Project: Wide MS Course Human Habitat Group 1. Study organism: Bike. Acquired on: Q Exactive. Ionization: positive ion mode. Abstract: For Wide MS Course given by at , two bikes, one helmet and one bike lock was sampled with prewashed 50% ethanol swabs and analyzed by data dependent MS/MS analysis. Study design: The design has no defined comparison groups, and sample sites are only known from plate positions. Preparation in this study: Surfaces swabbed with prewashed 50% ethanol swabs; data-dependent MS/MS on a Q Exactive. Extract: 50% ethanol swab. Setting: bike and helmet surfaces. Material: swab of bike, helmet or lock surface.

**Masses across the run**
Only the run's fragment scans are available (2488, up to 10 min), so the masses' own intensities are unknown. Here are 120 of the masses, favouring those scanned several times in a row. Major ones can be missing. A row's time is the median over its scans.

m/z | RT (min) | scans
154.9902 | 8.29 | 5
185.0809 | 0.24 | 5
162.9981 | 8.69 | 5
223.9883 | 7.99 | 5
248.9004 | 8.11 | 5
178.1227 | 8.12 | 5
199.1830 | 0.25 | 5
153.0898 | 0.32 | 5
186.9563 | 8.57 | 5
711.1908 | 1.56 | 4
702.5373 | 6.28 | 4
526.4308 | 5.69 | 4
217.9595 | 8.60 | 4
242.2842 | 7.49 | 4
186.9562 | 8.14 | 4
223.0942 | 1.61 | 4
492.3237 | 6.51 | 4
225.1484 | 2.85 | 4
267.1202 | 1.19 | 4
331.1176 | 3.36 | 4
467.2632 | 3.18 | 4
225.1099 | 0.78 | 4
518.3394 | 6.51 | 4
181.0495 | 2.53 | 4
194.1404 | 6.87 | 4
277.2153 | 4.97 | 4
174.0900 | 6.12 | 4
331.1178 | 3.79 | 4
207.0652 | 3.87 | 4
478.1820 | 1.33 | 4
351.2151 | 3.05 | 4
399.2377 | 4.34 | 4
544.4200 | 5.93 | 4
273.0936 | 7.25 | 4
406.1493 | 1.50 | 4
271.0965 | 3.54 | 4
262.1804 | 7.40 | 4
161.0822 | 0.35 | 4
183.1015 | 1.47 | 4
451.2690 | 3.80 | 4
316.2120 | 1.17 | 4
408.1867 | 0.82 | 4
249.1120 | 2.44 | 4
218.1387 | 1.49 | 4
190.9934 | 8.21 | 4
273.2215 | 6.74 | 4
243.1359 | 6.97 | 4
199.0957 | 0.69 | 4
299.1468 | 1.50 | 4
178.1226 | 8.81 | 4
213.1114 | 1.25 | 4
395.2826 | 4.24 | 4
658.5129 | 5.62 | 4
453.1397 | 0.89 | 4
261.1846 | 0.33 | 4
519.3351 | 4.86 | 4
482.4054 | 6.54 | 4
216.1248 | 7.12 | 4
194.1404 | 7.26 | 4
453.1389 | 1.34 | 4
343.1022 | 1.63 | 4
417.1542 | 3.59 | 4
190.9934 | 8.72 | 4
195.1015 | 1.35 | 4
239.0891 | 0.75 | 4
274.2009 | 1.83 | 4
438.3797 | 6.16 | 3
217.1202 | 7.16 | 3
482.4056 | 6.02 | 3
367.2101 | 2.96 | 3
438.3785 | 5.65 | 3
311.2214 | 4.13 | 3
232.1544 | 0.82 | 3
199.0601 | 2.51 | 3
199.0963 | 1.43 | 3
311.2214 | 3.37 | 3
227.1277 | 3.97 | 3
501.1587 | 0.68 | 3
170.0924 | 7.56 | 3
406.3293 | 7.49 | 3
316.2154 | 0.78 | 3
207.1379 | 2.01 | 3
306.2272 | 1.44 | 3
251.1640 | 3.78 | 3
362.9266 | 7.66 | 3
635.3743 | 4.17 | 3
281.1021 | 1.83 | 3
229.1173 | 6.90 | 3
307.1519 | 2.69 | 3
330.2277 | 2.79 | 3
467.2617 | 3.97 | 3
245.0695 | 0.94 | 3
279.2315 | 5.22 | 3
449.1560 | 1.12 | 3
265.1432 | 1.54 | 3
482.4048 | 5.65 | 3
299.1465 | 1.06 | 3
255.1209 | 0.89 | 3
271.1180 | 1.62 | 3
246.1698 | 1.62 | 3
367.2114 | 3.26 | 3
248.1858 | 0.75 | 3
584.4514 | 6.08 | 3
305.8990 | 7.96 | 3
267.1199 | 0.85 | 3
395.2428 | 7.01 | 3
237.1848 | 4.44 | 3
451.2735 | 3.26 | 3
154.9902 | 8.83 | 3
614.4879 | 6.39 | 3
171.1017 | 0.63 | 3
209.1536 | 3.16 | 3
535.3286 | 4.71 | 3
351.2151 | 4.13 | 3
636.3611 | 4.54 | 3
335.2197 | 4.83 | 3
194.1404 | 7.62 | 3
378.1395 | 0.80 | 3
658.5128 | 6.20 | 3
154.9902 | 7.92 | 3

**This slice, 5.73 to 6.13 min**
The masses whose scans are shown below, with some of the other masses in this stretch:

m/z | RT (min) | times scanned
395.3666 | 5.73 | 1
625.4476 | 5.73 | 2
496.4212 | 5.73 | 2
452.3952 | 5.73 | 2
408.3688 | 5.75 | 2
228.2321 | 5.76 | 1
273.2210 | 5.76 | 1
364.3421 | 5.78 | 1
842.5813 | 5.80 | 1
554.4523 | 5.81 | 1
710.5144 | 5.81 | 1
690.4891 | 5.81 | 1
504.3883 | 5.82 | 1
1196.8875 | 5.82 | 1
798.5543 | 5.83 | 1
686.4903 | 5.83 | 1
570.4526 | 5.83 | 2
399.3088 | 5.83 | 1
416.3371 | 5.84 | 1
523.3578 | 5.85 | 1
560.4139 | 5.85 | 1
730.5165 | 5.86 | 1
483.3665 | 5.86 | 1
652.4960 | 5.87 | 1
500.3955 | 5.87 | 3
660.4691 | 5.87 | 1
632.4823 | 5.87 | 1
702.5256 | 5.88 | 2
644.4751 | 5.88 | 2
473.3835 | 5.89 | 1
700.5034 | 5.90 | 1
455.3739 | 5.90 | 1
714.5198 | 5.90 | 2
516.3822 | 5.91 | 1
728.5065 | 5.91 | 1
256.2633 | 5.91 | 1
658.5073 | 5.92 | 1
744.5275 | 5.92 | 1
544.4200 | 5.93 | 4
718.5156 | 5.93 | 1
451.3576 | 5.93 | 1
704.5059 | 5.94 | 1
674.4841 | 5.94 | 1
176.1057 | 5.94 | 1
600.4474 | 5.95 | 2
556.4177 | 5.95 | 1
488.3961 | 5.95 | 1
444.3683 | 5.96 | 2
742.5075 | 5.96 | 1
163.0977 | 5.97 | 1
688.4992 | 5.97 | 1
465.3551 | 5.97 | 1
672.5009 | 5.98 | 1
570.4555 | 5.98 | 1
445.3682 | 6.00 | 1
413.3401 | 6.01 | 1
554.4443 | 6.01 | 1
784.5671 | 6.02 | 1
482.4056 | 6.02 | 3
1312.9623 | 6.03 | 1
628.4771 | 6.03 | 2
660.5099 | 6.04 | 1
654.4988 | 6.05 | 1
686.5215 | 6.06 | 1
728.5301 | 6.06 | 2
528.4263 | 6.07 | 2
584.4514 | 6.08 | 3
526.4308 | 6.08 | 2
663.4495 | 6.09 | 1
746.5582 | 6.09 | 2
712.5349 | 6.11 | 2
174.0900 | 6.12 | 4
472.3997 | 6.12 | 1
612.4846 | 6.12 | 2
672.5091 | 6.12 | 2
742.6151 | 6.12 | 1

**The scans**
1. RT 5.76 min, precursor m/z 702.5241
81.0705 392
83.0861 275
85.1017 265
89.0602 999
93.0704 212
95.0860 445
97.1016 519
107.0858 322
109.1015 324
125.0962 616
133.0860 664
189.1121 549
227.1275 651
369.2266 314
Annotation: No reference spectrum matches. No confident formula. By mass alone: 109.1015 C8H13+, 107.0858 C8H11+, 97.1016 C7H13+, 95.0860 C7H11+, 93.0704 C7H9+, 89.0602 C4H9O2+, 85.1017 C6H13+, 83.0861 C6H11+, 81.0705 C6H9+. Commonly read as 89.0602 (polyethylene glycol unit), though other structures fit.

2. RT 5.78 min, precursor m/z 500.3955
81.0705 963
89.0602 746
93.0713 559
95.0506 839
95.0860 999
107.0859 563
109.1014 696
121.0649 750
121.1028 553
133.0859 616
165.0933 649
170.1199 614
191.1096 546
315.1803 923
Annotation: Ion formula probably C28H54NO6+. This scan alone may not settle the call.
Assigned peaks: 81.0705 = C6H9+ | 95.0860 = C7H11+ | 107.0859 = C8H11+ | 109.1014 = C8H13+ | 121.0649 = C8H9O+ | 315.1803 = C16H27O6+

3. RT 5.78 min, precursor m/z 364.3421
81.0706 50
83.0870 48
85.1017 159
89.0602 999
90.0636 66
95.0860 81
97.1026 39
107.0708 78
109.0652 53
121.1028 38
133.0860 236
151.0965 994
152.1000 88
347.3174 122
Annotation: Tentatively 2-[2-(2-tetradecoxyethoxy)ethoxy]ethanol, CCCCCCCCCCCCCCOCCOCCOCCO or a related isomer (C20H42O4, [M+NH4]+). Likely class: Organooxygen compounds.
Assigned peaks: 81.0706 = C6H9+ | 85.1017 = C6H13+ | 95.0860 = C7H11+ | 107.0708 = C4H11O3+ | 109.0652 = C7H9O+ | 151.0965 = C6H15O4+

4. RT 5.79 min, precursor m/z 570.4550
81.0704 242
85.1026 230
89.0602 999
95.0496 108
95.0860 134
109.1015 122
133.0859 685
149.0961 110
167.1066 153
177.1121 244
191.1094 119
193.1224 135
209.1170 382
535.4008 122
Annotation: Ion C29H64NO9+, likely [M+NH4]+ of C29H60O9; structure open. This scan alone may not settle the call.
Structure candidates for C29H60O9 [M+NH4]+, most likely first: 0.14 CCCCCCCCCCCCCOCCOCCOCCOCCOCCOCCOCCOCCO | 0.86 none of these
Assigned peaks: 81.0704 = C6H9+ | 89.0602 = C4H9O2+ | 95.0496 = C6H7O+ | 95.0860 = C7H11+ | 109.1015 = C8H13+ | 167.1066 = C10H15O2+ | 177.1121 = C8H17O4+ | 193.1224 = C12H17O2+ | 209.1170 = C12H17O3+

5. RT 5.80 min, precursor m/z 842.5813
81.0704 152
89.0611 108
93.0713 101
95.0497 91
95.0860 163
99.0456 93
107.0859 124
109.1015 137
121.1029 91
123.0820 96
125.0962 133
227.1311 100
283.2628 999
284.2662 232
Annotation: Ion formula probably C40H85NNaO15+. Another ion of the same compound would help confirm this.
Assigned peaks: 81.0704 = C6H9+ | 95.0497 = C6H7O+ | 95.0860 = C7H11+ | 107.0859 = C8H11+ | 109.1015 = C8H13+ | 283.2628 = C18H35O2+

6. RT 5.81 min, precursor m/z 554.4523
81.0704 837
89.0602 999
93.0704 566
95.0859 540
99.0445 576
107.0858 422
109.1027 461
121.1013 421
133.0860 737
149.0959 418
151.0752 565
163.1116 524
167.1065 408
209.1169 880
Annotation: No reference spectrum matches. No confident formula. By mass alone: 107.0858 C8H11+, 99.0445 C5H7O2+, 95.0859 C7H11+, 93.0704 C7H9+, 89.0602 C4H9O2+, 81.0704 C6H9+. Commonly read as 89.0602 (polyethylene glycol unit), though other structures fit.

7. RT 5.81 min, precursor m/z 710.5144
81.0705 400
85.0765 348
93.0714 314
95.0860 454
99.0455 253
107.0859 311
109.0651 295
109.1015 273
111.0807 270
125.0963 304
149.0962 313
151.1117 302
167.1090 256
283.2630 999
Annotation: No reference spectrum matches. No confident formula. By mass alone: 151.1117 C10H15O+, 111.0807 C7H11O+, 109.1015 C8H13+, 109.0651 C7H9O+, 107.0859 C8H11+, 95.0860 C7H11+, 85.0765 C4H9N2+, 81.0705 C6H9+.

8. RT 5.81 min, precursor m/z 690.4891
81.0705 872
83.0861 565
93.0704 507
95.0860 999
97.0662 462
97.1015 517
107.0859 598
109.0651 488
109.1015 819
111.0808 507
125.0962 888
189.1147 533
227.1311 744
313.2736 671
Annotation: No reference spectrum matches. Ranked ion formulas (unconfirmed): C47H64NO3+, score 0.21. By mass alone: 111.0808 C7H11O+, 109.1015 C8H13+, 109.0651 C7H9O+, 107.0859 C8H11+, 97.1015 C7H13+, 95.0860 C7H11+, 93.0704 C7H9+, 83.0861 C6H11+, 81.0705 C6H9+.

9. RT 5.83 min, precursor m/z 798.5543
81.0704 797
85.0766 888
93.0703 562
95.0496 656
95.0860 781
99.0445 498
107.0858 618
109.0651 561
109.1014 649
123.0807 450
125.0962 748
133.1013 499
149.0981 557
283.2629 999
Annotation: Ion formula probably C38H81NNaO14+. Another ion of the same compound would help confirm this.
Assigned peaks: 81.0704 = C6H9+ | 93.0703 = C7H9+ | 95.0496 = C6H7O+ | 95.0860 = C7H11+ | 99.0445 = C5H7O2+ | 107.0858 = C8H11+ | 109.0651 = C7H9O+ | 109.1014 = C8H13+ | 283.2629 = C18H35O2+

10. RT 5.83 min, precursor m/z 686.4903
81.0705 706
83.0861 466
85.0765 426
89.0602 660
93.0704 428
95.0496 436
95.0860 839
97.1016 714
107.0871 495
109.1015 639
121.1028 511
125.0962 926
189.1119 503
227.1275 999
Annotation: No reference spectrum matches. No confident formula. By mass alone: 109.1015 C8H13+, 97.1016 C7H13+, 95.0860 C7H11+, 95.0496 C6H7O+, 93.0704 C7H9+, 89.0602 C4H9O2+, 85.0765 C4H9N2+, 83.0861 C6H11+, 81.0705 C6H9+. Commonly read as 89.0602 (polyethylene glycol unit), though other structures fit.

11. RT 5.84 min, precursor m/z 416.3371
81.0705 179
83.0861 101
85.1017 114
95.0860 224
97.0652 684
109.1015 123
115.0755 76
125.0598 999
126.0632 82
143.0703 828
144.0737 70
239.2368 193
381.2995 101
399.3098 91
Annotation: The ion is C23H46NO5+. Likely class: Fatty Acyls.
Assigned peaks: 81.0705 = C6H9+ | 83.0861 = C6H11+ | 85.1017 = C6H13+ | 95.0860 = C7H11+ | 97.0652 = C6H9O+ | 109.1015 = C8H13+ | 115.0755 = C6H11O2+ | 125.0598 = C7H9O2+ | 143.0703 = C7H11O3+ | 239.2368 = C16H31O+ | 381.2995 = C23H41O4+ | 399.3098 = C23H43O5+

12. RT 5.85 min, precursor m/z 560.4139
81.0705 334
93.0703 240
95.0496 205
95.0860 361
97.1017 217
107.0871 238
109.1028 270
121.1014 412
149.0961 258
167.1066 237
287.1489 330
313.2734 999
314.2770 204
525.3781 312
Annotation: Ion C30H58NO8+, likely [M+NH4]+ of C30H54O8; structure open.
Assigned peaks: 81.0705 = C6H9+ | 93.0703 = C7H9+ | 95.0496 = C6H7O+ | 95.0860 = C7H11+ | 97.1017 = C7H13+ | 167.1066 = C10H15O2+ | 287.1489 = C14H23O6+ | 313.2734 = C19H37O3+ | 525.3781 = C30H53O7+

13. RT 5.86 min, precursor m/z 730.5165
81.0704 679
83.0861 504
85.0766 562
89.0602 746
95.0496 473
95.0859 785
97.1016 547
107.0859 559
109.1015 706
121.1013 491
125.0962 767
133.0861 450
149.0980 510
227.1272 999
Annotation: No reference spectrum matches. No confident formula. By mass alone: 109.1015 C8H13+, 107.0859 C8H11+, 97.1016 C7H13+, 95.0859 C7H11+, 95.0496 C6H7O+, 89.0602 C4H9O2+, 85.0766 C4H9N2+, 83.0861 C6H11+, 81.0704 C6H9+. Commonly read as 89.0602 (polyethylene glycol unit), though other structures fit.

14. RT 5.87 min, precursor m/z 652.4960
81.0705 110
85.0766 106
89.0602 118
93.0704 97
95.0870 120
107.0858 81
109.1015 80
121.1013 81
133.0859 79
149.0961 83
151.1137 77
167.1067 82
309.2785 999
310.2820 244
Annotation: Tentatively CCCCCCCCC=CCCCCCCCC(=O)OCCOCCOCCOCCOCCOCCOCCOCCO or a related isomer (C34H66O10, [M+NH4]+).
Assigned peaks: 81.0705 = C6H9+ | 93.0704 = C7H9+ | 107.0858 = C8H11+ | 109.1015 = C8H13+ | 167.1067 = C10H15O2+ | 309.2785 = C20H37O2+

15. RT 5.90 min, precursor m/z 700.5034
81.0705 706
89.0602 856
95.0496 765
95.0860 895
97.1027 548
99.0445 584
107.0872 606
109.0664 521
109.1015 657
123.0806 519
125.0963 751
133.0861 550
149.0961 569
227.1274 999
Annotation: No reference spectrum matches. No confident formula. By mass alone: 109.1015 C8H13+, 99.0445 C5H7O2+, 95.0860 C7H11+, 95.0496 C6H7O+, 89.0602 C4H9O2+, 81.0705 C6H9+. Commonly read as 89.0602 (polyethylene glycol unit), though other structures fit.

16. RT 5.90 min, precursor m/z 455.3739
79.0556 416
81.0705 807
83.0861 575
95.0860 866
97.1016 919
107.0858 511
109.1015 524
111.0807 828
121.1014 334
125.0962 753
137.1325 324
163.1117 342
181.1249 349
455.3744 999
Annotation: Ion formula probably C27H51O5+. Another ion of the same compound would help confirm this.
Assigned peaks: 81.0705 = C6H9+ | 83.0861 = C6H11+ | 95.0860 = C7H11+ | 97.1016 = C7H13+ | 107.0858 = C8H11+ | 109.1015 = C8H13+ | 111.0807 = C7H11O+ | 137.1325 = C10H17+ | 163.1117 = C11H15O+ | 455.3744 = precursor

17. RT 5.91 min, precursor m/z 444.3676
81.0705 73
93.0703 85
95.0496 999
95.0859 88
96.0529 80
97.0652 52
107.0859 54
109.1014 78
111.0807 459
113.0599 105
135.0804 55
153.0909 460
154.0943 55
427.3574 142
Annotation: Ion formula probably C25H50NO5+.
Assigned peaks: 81.0705 = C6H9+ | 93.0703 = C7H9+ | 95.0496 = C6H7O+ | 95.0859 = C7H11+ | 97.0652 = C6H9O+ | 107.0859 = C8H11+ | 109.1014 = C8H13+ | 111.0807 = C7H11O+ | 113.0599 = C6H9O2+

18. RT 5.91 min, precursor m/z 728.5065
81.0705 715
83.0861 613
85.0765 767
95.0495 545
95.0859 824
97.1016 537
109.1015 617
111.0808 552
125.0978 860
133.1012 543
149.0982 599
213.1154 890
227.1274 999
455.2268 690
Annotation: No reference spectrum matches. No confident formula. By mass alone: 111.0808 C7H11O+, 109.1015 C8H13+, 97.1016 C7H13+, 95.0859 C7H11+, 95.0495 C6H7O+, 85.0765 C4H9N2+, 83.0861 C6H11+, 81.0705 C6H9+.

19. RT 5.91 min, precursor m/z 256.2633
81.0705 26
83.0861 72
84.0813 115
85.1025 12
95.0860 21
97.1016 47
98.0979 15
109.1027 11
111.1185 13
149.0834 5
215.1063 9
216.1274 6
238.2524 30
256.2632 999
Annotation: Ion C16H34NO+, likely [M+H]+ of C16H33NO; structure open.
Assigned peaks: 81.0705 = C6H9+ | 83.0861 = C6H11+ | 84.0813 = C5H10N+ | 95.0860 = C7H11+ | 97.1016 = C7H13+ | 238.2524 = C16H32N+ | 256.2632 = precursor

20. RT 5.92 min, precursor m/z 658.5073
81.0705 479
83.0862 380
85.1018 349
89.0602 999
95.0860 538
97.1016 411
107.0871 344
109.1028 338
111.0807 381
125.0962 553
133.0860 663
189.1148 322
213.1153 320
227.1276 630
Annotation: Ion formula probably C33H72NO11+. This scan alone may not settle the call.
Assigned peaks: 81.0705 = C6H9+ | 83.0862 = C6H11+ | 85.1018 = C6H13+ | 89.0602 = C4H9O2+ | 95.0860 = C7H11+ | 97.1016 = C7H13+ | 111.0807 = C7H11O+ | 189.1148 = C12H15NO+• | 213.1153 = C14H15NO+• | 227.1276 = C12H19O4+

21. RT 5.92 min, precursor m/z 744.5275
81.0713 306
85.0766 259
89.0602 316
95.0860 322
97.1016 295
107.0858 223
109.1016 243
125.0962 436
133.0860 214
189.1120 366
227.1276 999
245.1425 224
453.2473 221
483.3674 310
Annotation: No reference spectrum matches. No confident formula. By mass alone: 109.1016 C8H13+, 107.0858 C8H11+, 97.1016 C7H13+, 95.0860 C7H11+, 89.0602 C4H9O2+, 85.0766 C4H9N2+. Commonly read as 89.0602 (polyethylene glycol unit), though other structures fit.

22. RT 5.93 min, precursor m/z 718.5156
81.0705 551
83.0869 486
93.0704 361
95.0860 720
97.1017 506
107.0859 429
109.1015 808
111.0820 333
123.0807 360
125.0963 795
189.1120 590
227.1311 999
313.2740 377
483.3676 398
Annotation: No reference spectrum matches. No confident formula. By mass alone: 109.1015 C8H13+, 107.0859 C8H11+, 97.1017 C7H13+, 95.0860 C7H11+, 93.0704 C7H9+, 81.0705 C6H9+.

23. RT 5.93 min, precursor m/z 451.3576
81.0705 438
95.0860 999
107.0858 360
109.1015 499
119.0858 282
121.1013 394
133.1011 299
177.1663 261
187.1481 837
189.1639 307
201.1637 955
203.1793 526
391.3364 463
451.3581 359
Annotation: [M+H-H2O]+ of C31H48O3, probably methyl betulonate, C=C(C)C1CCC2(C(=O)OC)CCC3(C)C(CCC4C5(C)CCC(=O)C(C)(C)C5CCC43C)C12. Likely class: Prenol lipids.
Structure candidates for C31H48O3 [M+H-H2O]+, most likely first: 0.72 methyl betulonate, C=C(C)C1CCC2(C(=O)OC)CCC3(C)C(CCC4C5(C)CCC(=O)C(C)(C)C5CCC43C)C12 | 0.28 none of these
Assigned peaks: 81.0705 = C6H9+ | 95.0860 = C7H11+ | 107.0858 = C8H11+ | 109.1015 = C8H13+ | 119.0858 = C9H11+ | 187.1481 = C14H19+ | 189.1639 = C14H21+ | 201.1637 = C15H21+ | 203.1793 = C15H23+ | 391.3364 = C29H43+ | 451.3581 = precursor

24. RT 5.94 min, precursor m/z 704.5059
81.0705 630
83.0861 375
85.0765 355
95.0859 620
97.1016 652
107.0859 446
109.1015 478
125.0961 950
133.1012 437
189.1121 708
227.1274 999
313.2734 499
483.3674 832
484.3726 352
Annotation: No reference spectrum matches. No confident formula. By mass alone: 109.1015 C8H13+, 107.0859 C8H11+, 97.1016 C7H13+, 95.0859 C7H11+, 85.0765 C4H9N2+, 83.0861 C6H11+, 81.0705 C6H9+.

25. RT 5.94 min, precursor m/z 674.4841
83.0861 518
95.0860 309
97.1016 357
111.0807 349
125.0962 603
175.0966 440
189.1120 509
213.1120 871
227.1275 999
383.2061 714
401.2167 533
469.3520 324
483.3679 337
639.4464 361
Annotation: Ion formula probably C36H68NO10+.
Assigned peaks: 83.0861 = C6H11+ | 95.0860 = C7H11+ | 97.1016 = C7H13+ | 111.0807 = C7H11O+ | 175.0966 = C8H15O4+ | 189.1120 = C9H17O4+ | 213.1120 = C11H17O4+ | 227.1275 = C12H19O4+ | 401.2167 = C20H33O8+ | 469.3520 = C27H49O6+ | 483.3679 = C28H51O6+ | 639.4464 = C36H63O9+

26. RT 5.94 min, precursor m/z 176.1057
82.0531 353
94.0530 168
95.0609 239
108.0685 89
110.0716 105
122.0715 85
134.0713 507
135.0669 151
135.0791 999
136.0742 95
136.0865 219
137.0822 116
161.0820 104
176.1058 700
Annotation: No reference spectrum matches. No confident formula. By mass alone: 161.0820 C8H9N4+, 137.0822 C6H9N4+, 136.0865 C7H10N3+, 134.0713 C7H8N3+, 122.0715 C6H8N3+, 110.0716 C5H8N3+.

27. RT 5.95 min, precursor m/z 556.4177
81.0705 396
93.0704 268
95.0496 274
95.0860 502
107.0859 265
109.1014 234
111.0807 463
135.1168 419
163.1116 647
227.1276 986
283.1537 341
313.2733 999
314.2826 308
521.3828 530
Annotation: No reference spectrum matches. No confident formula. Mass differences fit H2O + NH3 to 521.3828. By mass alone: 135.1168 C10H15+, 111.0807 C7H11O+, 109.1014 C8H13+, 107.0859 C8H11+, 95.0860 C7H11+, 95.0496 C6H7O+, 93.0704 C7H9+, 81.0705 C6H9+.

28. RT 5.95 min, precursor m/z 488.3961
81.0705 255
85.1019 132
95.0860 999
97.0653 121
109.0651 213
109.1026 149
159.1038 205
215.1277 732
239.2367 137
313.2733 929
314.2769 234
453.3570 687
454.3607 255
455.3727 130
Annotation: The ion is C27H54NO6+. Likely class: Glycerolipids.
Assigned peaks: 81.0705 = C6H9+ | 85.1019 = C6H13+ | 95.0860 = C7H11+ | 97.0653 = C6H9O+ | 109.0651 = C7H9O+ | 159.1038 = C11H13N+• | 215.1277 = C11H19O4+ | 239.2367 = C16H31O+ | 313.2733 = C19H37O3+ | 453.3570 = C27H49O5+

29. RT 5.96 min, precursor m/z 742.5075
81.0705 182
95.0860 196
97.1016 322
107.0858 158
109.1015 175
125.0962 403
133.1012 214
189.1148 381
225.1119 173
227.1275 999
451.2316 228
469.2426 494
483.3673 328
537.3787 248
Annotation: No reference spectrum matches. No confident formula. By mass alone: 109.1015 C8H13+, 107.0858 C8H11+, 97.1016 C7H13+, 95.0860 C7H11+, 81.0705 C6H9+.

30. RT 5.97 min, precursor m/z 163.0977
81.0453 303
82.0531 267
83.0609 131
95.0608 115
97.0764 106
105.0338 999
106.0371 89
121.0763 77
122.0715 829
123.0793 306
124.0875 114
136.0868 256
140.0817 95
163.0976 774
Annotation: The ion is C8H11N4+.
Assigned peaks: 81.0453 = C4H5N2+ | 83.0609 = C4H7N2+ | 95.0608 = C5H7N2+ | 97.0764 = C5H9N2+ | 121.0763 = C7H9N2+ | 122.0715 = C6H8N3+ | 124.0875 = C6H10N3+ | 136.0868 = C7H10N3+ | 163.0976 = precursor

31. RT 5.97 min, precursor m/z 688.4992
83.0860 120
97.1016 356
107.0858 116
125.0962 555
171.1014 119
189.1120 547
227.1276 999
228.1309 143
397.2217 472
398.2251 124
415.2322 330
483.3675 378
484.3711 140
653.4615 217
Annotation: Ion formula probably C37H70NO10+.
Assigned peaks: 83.0860 = C6H11+ | 97.1016 = C7H13+ | 107.0858 = C8H11+ | 171.1014 = C9H15O3+ | 189.1120 = C9H17O4+ | 227.1276 = C12H19O4+ | 415.2322 = C21H35O8+ | 483.3675 = C28H51O6+ | 653.4615 = C37H65O9+

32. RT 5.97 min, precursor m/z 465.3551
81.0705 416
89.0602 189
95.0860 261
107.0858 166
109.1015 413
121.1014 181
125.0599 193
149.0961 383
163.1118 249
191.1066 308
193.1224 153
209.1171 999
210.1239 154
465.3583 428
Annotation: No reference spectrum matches. No confident formula. By mass alone: 163.1118 C11H15O+, 125.0599 C7H9O2+, 109.1015 C8H13+, 107.0858 C8H11+, 95.0860 C7H11+, 89.0602 C4H9O2+, 81.0705 C6H9+. Commonly read as 89.0602 (polyethylene glycol unit), though other structures fit.

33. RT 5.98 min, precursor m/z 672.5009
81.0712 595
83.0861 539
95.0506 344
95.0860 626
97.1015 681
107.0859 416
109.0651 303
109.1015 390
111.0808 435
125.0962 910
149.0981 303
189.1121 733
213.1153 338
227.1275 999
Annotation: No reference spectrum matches. No confident formula. By mass alone: 111.0808 C7H11O+, 109.1015 C8H13+, 109.0651 C7H9O+, 107.0859 C8H11+, 97.1015 C7H13+, 95.0860 C7H11+, 83.0861 C6H11+.

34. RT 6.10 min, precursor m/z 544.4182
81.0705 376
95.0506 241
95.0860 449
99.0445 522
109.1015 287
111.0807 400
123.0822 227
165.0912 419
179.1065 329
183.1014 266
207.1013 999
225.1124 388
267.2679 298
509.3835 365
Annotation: Ion C30H58NO7+, likely [M+NH4]+ of C30H54O7; structure open.
Assigned peaks: 81.0705 = C6H9+ | 95.0860 = C7H11+ | 99.0445 = C5H7O2+ | 109.1015 = C8H13+ | 111.0807 = C7H11O+ | 165.0912 = C10H13O2+ | 179.1065 = C11H15O2+ | 183.1014 = C10H15O3+ | 207.1013 = C12H15O3+ | 225.1124 = C12H17O4+ | 267.2679 = C18H35O+ | 509.3835 = C30H53O6+

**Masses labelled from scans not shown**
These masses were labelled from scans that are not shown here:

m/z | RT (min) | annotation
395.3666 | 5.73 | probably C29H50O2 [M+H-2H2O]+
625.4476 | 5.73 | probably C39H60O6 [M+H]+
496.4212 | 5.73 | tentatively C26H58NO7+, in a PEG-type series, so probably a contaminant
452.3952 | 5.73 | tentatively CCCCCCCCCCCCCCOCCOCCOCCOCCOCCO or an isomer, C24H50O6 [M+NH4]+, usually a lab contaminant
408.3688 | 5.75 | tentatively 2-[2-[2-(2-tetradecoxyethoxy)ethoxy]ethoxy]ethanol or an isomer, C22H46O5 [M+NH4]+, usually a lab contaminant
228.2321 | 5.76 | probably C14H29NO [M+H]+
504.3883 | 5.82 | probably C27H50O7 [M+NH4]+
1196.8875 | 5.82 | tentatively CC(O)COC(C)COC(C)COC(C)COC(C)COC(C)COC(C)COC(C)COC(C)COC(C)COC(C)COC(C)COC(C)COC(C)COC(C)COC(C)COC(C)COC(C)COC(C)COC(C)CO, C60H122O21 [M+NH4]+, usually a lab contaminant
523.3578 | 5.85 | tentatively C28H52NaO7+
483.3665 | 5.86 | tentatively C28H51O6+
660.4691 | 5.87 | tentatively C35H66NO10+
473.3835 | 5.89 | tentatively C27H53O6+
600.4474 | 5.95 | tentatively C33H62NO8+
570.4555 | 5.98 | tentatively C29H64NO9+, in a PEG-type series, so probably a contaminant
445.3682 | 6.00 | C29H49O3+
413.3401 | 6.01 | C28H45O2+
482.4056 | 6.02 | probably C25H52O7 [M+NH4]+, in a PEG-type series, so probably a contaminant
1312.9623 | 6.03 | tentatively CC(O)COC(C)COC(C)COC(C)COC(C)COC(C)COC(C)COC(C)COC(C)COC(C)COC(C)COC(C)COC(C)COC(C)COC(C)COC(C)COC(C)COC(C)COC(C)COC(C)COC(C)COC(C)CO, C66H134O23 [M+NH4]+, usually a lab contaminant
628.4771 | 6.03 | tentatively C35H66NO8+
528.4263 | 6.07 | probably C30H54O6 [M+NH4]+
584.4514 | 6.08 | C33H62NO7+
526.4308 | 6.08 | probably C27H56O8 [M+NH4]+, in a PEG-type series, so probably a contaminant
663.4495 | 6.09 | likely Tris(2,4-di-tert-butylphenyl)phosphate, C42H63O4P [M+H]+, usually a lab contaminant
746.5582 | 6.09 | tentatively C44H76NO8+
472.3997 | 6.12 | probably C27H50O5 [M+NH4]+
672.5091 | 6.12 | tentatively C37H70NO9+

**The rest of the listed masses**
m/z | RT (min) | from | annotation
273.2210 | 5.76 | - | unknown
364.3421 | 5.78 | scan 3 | tentatively 2-[2-(2-tetradecoxyethoxy)ethoxy]ethanol or an isomer, C20H42O4 [M+NH4]+, usually a lab contaminant
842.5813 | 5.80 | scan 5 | tentatively C40H85NNaO15+
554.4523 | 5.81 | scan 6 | unknown
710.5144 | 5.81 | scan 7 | unknown
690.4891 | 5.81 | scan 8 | unknown
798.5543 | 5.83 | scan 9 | tentatively C38H81NNaO14+
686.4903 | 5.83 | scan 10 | unknown
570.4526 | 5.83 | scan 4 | probably C29H60O9 [M+NH4]+
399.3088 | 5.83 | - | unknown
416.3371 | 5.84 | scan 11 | C23H46NO5+
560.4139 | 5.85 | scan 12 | probably C30H54O8 [M+NH4]+
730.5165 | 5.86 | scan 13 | unknown
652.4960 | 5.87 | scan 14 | tentatively CCCCCCCCC=CCCCCCCCC(=O)OCCOCCOCCOCCOCCOCCOCCOCCO or an isomer, C34H66O10 [M+NH4]+, usually a lab contaminant
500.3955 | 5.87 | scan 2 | tentatively C28H54NO6+
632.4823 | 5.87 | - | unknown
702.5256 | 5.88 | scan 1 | unknown
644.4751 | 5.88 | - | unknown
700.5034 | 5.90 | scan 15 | unknown
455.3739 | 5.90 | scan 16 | tentatively C27H51O5+
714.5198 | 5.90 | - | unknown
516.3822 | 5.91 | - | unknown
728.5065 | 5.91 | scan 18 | unknown
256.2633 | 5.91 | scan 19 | probably C16H33NO [M+H]+
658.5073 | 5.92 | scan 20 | tentatively C33H72NO11+
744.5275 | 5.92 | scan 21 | unknown
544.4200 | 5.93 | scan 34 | probably C30H54O7 [M+NH4]+
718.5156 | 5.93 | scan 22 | unknown
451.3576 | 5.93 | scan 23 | likely methyl betulonate, C31H48O3 [M+H-H2O]+
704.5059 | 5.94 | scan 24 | unknown
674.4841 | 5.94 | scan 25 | tentatively C36H68NO10+
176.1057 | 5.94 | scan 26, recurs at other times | unknown (perhaps background, or a peak's tail)
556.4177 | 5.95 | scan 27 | unknown
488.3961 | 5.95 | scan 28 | C27H54NO6+
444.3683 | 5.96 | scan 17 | tentatively C25H50NO5+
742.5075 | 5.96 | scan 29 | unknown
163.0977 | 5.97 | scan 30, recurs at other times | C8H11N4+ (perhaps background, or a peak's tail)
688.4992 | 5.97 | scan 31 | tentatively C37H70NO10+
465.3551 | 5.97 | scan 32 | unknown
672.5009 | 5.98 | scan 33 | unknown
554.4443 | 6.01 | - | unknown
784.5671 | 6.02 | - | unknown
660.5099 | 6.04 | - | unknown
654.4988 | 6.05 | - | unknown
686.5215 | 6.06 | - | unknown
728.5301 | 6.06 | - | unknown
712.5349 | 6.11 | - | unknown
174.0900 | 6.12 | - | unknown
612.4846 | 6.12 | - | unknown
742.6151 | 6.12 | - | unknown